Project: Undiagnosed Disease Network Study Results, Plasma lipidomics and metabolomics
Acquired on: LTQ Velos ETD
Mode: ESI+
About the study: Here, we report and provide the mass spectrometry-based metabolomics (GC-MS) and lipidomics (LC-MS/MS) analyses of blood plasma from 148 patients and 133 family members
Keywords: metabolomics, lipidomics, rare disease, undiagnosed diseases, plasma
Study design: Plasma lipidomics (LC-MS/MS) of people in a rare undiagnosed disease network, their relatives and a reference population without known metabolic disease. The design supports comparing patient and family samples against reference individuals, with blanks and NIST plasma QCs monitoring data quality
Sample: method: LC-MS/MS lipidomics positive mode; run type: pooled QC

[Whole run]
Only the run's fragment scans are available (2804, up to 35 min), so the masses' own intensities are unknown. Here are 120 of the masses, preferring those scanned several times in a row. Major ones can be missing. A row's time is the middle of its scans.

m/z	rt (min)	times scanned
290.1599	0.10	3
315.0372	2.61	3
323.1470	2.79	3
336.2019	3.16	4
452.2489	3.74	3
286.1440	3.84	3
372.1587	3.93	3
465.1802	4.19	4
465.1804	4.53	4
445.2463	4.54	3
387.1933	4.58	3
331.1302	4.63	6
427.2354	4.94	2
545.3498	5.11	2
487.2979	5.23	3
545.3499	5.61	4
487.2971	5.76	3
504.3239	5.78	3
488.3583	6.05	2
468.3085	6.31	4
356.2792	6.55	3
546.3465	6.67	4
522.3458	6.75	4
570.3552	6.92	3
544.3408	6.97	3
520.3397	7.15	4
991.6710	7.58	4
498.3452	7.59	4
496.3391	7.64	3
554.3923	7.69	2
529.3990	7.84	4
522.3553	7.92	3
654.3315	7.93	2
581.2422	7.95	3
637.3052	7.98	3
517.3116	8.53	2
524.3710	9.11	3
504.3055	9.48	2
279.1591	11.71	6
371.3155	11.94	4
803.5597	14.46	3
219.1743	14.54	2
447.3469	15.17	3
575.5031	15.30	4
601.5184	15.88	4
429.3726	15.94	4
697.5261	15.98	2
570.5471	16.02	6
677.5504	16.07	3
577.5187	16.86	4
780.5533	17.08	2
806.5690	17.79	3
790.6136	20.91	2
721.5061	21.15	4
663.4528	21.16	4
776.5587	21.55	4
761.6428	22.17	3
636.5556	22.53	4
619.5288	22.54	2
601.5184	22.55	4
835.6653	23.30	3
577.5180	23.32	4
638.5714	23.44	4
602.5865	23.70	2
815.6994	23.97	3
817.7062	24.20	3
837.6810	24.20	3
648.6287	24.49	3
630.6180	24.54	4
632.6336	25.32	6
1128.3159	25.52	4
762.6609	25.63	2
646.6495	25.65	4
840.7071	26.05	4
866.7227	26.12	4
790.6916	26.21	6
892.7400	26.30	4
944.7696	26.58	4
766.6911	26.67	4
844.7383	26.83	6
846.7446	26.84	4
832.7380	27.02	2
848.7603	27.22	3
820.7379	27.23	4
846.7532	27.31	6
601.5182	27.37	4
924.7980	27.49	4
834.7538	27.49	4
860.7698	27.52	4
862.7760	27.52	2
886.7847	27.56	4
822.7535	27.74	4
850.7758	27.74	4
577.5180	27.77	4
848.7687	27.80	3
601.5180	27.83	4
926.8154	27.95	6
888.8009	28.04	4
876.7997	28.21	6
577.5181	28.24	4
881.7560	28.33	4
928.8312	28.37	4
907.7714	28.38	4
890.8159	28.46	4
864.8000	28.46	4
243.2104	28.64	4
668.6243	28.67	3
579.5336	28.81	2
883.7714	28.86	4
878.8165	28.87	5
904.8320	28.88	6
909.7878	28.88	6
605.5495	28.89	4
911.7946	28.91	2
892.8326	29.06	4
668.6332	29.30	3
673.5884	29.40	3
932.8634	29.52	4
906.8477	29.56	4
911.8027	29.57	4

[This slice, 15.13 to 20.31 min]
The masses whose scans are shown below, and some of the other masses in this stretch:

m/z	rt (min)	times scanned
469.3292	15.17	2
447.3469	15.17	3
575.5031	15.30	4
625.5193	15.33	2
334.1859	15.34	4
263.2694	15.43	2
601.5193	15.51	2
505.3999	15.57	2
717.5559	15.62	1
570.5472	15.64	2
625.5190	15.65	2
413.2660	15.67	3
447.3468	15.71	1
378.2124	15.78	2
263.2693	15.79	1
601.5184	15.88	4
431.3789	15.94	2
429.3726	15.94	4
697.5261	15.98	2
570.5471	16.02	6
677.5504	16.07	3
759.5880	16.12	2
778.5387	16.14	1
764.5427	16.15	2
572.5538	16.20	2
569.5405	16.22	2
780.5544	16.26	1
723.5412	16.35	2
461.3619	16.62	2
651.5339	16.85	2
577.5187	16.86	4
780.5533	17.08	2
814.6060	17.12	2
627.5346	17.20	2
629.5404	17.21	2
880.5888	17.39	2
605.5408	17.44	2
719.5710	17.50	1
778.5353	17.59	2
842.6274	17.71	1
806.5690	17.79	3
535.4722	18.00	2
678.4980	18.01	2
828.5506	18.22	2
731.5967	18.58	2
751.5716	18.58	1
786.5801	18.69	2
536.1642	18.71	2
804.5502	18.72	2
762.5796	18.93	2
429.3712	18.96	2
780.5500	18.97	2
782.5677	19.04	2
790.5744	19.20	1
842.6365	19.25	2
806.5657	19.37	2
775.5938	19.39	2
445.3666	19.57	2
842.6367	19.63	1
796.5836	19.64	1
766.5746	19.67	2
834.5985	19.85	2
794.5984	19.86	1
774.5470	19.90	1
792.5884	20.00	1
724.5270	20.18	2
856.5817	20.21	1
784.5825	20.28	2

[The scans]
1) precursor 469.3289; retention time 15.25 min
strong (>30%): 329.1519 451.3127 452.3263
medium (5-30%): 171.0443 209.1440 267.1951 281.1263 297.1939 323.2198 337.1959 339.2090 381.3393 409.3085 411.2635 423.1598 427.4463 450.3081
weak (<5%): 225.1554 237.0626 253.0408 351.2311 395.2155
Best ion formula, uncertain: C28H46NaO4+. Another ion of the same compound would help confirm this.

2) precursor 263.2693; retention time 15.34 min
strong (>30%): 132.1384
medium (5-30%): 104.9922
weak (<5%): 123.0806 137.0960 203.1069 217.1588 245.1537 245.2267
Best ion formula, uncertain: C14H35N2O2+. Confidence 0.74.
Peak assignments: 132.1384 = C7H18NO+

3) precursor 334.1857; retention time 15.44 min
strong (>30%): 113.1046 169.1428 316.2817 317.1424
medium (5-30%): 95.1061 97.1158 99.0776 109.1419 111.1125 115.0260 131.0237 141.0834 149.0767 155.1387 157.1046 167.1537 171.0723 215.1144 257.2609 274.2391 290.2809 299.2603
Small ions: 167.1537 C10H19N2+. Formula: undetermined. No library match.

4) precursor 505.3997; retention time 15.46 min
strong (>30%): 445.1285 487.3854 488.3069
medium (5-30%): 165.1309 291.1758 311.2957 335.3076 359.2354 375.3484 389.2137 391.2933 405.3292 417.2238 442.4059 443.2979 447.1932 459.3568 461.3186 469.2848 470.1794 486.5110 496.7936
Best ion formula, uncertain: C30H53N2O4+. This scan alone may not settle the call.

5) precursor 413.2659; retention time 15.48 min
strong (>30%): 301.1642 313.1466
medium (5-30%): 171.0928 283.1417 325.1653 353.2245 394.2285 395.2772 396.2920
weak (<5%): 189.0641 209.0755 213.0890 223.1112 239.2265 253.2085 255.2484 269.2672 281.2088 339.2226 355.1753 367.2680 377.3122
Best ion formula, uncertain: C24H38NaO4+. This scan alone may not settle the call. Much of the strong signal is not assigned to this ion.

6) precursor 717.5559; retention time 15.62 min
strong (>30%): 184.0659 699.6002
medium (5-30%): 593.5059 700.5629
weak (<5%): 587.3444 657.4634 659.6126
Best ion formula, uncertain: C39H78N2O7P+. This scan alone may not settle the call.

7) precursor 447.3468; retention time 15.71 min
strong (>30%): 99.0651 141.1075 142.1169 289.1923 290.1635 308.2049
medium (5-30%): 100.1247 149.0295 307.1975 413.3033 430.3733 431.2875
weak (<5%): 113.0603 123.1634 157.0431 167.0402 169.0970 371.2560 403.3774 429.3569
Best ion formula, uncertain: C28H47O4+. Much of the strong signal is not assigned to this ion.

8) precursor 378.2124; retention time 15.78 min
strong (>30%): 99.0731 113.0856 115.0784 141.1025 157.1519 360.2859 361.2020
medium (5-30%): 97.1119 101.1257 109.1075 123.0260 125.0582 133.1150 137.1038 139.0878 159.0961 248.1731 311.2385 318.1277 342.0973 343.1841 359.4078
Small ions: 141.1025 C7H13N2O+. Formula: undetermined. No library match.

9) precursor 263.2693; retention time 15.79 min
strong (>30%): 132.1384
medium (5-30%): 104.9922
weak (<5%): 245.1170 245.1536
Best ion formula, uncertain: C14H35N2O2+. Confidence 0.74.
Peak assignments: 132.1384 = C7H18NO+

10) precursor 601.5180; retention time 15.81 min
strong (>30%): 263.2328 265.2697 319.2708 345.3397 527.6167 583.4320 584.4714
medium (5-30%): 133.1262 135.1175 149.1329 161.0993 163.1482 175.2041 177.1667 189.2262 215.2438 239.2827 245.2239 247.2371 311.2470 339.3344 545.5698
Best ion formula, uncertain: C39H69O4+. Much of the strong signal is not assigned to this ion.

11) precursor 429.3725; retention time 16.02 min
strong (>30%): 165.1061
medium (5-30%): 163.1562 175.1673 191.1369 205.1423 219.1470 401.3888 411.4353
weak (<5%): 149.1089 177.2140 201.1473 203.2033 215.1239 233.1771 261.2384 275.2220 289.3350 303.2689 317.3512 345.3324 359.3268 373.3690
Best ion formula, uncertain: C29H49O2+. This scan alone may not settle the call. Much of the strong signal is not assigned to this ion.

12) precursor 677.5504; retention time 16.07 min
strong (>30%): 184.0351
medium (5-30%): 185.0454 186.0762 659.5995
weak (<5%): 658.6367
Best ion formula, uncertain: C37H76N2O6P+. The selected precursor is its M+2 isotope peak.

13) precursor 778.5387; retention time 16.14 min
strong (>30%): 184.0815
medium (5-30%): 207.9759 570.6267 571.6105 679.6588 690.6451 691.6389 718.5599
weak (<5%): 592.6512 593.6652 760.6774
Best ion formula, uncertain: C44H77NO8P+.

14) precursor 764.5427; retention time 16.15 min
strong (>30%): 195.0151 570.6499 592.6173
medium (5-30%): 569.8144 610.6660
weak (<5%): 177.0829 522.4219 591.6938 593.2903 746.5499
Best ion formula, uncertain: C40H79NO10P+. This scan alone may not settle the call. Much of the strong signal is not assigned to this ion.

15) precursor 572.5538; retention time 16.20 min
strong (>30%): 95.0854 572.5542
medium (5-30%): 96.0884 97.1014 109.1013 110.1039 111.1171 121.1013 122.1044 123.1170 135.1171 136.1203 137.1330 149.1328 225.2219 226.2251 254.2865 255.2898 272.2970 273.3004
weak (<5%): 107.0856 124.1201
Small ions: 149.1328 C11H17+, 137.1330 C10H17+, 135.1171 C10H15+, 123.1170 C9H15+, 121.1013 C9H13+, 111.1171 C8H15+, 109.1013 C8H13+, 107.0856 C8H11+, 97.1014 C7H13+, 95.0854 C7H11+. Formula: undetermined. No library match.

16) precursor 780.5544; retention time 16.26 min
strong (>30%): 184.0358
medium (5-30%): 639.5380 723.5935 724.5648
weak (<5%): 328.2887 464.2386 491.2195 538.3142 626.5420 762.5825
Best ion formula, uncertain: C44H79NO8P+.
Peak assignments: 724.5648 = C42H79NO6P+ (loss of C2O2); 184.0358 = C8H8O5+•

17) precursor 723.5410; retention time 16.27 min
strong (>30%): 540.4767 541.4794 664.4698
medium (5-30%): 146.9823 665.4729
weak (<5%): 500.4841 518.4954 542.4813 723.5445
Likely formula C39H77N2O6P ([M+Na]+, ion C39H77N2NaO6P+). Confidence 0.99. Class: Sphingolipids.
Peak assignments: 723.5445 = C39H77N2NaO6P+ precursor; 664.4698 = C36H68NNaO6P+ (loss of C3H9N); 146.9823 = C2H5NaO4P+

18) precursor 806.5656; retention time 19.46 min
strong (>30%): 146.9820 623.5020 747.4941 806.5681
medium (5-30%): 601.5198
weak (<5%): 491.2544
Probably PC 36:3, C44H82NO8P, as [M+Na]+. Confidence 0.83.
Peak assignments: 806.5681 = C44H82NNaO8P+ precursor; 747.4941 = C41H73NaO8P+ (loss of C3H9N); 601.5198 = C39H69O4+; 146.9820 = C2H5NaO4P+

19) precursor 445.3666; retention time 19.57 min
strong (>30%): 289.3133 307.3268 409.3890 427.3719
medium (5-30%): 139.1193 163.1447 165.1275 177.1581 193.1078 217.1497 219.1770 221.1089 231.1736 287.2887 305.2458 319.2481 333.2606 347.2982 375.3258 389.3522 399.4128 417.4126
Best ion formula, uncertain: C29H49O3+. This scan alone may not settle the call. Much of the strong signal is not assigned to this ion.

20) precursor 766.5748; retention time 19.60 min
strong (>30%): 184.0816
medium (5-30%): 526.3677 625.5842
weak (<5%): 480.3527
Best ion formula, uncertain: C44H81NO7P+.

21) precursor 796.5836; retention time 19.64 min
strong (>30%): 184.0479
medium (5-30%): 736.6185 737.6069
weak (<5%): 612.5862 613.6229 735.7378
Best ion formula, uncertain: C45H83NO8P+.

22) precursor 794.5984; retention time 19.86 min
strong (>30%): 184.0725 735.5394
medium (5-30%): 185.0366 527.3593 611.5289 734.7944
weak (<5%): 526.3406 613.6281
Best ion formula, uncertain: C46H83NO7P+. The selected precursor is its M+2 isotope peak. Confidence 0.66.

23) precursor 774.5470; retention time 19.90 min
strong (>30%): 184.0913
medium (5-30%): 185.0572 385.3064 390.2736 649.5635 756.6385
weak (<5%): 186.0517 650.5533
Best ion formula, uncertain: C45H77NO7P+. This scan alone may not settle the call. Much of the strong signal is not assigned to this ion.

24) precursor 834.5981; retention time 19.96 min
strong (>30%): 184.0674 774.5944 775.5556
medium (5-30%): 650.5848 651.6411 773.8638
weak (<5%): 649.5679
Best ion formula, uncertain: C48H85NO8P+.

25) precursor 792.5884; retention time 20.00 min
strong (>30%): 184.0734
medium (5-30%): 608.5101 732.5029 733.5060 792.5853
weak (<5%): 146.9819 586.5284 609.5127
Probably PC O-38:6, C46H82NO7P, as [M+H]+. Confidence 0.89.
Peak assignments: 792.5853 = C46H83NO7P+ precursor; 184.0734 = C5H15NO4P+

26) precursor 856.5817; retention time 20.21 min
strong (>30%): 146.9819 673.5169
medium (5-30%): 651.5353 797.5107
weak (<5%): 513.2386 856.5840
Tentatively the lipid PC 40:6 (C48H84NO8P, [M+Na]+). Confidence 0.61.
Peak assignments: 856.5840 = C48H84NNaO8P+ precursor; 797.5107 = C45H75NaO8P+ (loss of C3H9N); 513.2386 = C27H39NaO6P+; 146.9819 = C2H5NaO4P+

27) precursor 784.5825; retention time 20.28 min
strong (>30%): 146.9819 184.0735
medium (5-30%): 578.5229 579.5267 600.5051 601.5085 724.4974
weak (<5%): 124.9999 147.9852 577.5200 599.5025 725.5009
Likely formula C44H82NO8P ([M+H]+, ion C44H83NO8P+). This scan alone may not settle the call. Confidence 0.73.
Peak assignments: 184.0735 = C5H15NO4P+

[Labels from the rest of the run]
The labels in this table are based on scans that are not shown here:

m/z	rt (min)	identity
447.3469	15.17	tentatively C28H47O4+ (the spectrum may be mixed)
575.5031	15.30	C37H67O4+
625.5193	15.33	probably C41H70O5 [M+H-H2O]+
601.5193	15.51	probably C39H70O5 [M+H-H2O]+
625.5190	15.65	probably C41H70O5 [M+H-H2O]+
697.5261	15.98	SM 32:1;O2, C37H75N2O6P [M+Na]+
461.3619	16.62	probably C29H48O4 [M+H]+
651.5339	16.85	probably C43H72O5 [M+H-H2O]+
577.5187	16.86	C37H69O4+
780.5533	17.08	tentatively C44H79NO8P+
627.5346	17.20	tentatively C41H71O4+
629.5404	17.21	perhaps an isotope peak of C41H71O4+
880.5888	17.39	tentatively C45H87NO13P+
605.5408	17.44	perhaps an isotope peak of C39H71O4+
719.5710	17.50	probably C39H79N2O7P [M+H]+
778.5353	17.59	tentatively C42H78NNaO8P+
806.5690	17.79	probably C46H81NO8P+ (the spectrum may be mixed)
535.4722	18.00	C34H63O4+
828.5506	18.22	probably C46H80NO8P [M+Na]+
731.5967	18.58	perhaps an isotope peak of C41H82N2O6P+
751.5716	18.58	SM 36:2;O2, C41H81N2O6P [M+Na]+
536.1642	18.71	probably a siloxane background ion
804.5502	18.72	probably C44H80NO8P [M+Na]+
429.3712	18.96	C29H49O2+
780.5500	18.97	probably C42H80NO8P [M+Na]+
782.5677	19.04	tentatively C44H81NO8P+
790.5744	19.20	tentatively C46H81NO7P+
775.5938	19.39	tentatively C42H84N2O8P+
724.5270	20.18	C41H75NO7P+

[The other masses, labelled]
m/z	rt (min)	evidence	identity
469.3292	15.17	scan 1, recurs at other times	tentatively C28H46NaO4+ (perhaps background, or a peak's tail)
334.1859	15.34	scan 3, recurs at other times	unassigned (perhaps background, or a peak's tail)
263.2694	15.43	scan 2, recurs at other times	tentatively C14H35N2O2+ (perhaps background, or a peak's tail)
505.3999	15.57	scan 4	tentatively C30H53N2O4+
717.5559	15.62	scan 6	tentatively C39H78N2O7P+
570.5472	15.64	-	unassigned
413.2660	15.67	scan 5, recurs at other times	tentatively C24H38NaO4+ (the spectrum may be mixed) (perhaps background, or a peak's tail)
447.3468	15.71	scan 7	tentatively C28H47O4+ (the spectrum may be mixed)
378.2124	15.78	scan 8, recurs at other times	unassigned (perhaps background, or a peak's tail)
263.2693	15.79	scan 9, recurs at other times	tentatively C14H35N2O2+ (perhaps background, or a peak's tail)
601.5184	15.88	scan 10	tentatively C39H69O4+ (the spectrum may be mixed)
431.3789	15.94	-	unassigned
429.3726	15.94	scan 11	tentatively C29H49O2+ (the spectrum may be mixed)
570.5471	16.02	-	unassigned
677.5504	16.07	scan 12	perhaps an isotope peak of C37H76N2O6P+
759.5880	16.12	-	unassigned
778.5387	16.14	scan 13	tentatively C44H77NO8P+
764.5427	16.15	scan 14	tentatively C40H79NO10P+ (the spectrum may be mixed)
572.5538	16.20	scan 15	unassigned
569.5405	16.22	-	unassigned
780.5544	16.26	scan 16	tentatively C44H79NO8P+
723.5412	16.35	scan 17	probably C39H77N2O6P [M+Na]+
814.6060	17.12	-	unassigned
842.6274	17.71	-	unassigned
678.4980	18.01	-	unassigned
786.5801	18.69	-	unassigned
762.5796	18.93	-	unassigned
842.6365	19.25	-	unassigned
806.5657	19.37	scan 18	likely PC 36:3, C44H82NO8P [M+Na]+
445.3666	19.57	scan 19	tentatively C29H49O3+ (the spectrum may be mixed)
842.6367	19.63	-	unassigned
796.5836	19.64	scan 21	tentatively C45H83NO8P+
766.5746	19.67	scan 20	tentatively C44H81NO7P+
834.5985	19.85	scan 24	tentatively C48H85NO8P+
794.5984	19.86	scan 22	perhaps an isotope peak of C46H83NO7P+
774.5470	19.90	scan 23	tentatively C45H77NO7P+ (the spectrum may be mixed)
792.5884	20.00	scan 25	likely PC O-38:6, C46H82NO7P [M+H]+
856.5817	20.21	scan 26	tentatively PC 40:6, C48H84NO8P [M+Na]+
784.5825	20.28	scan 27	probably C44H82NO8P [M+H]+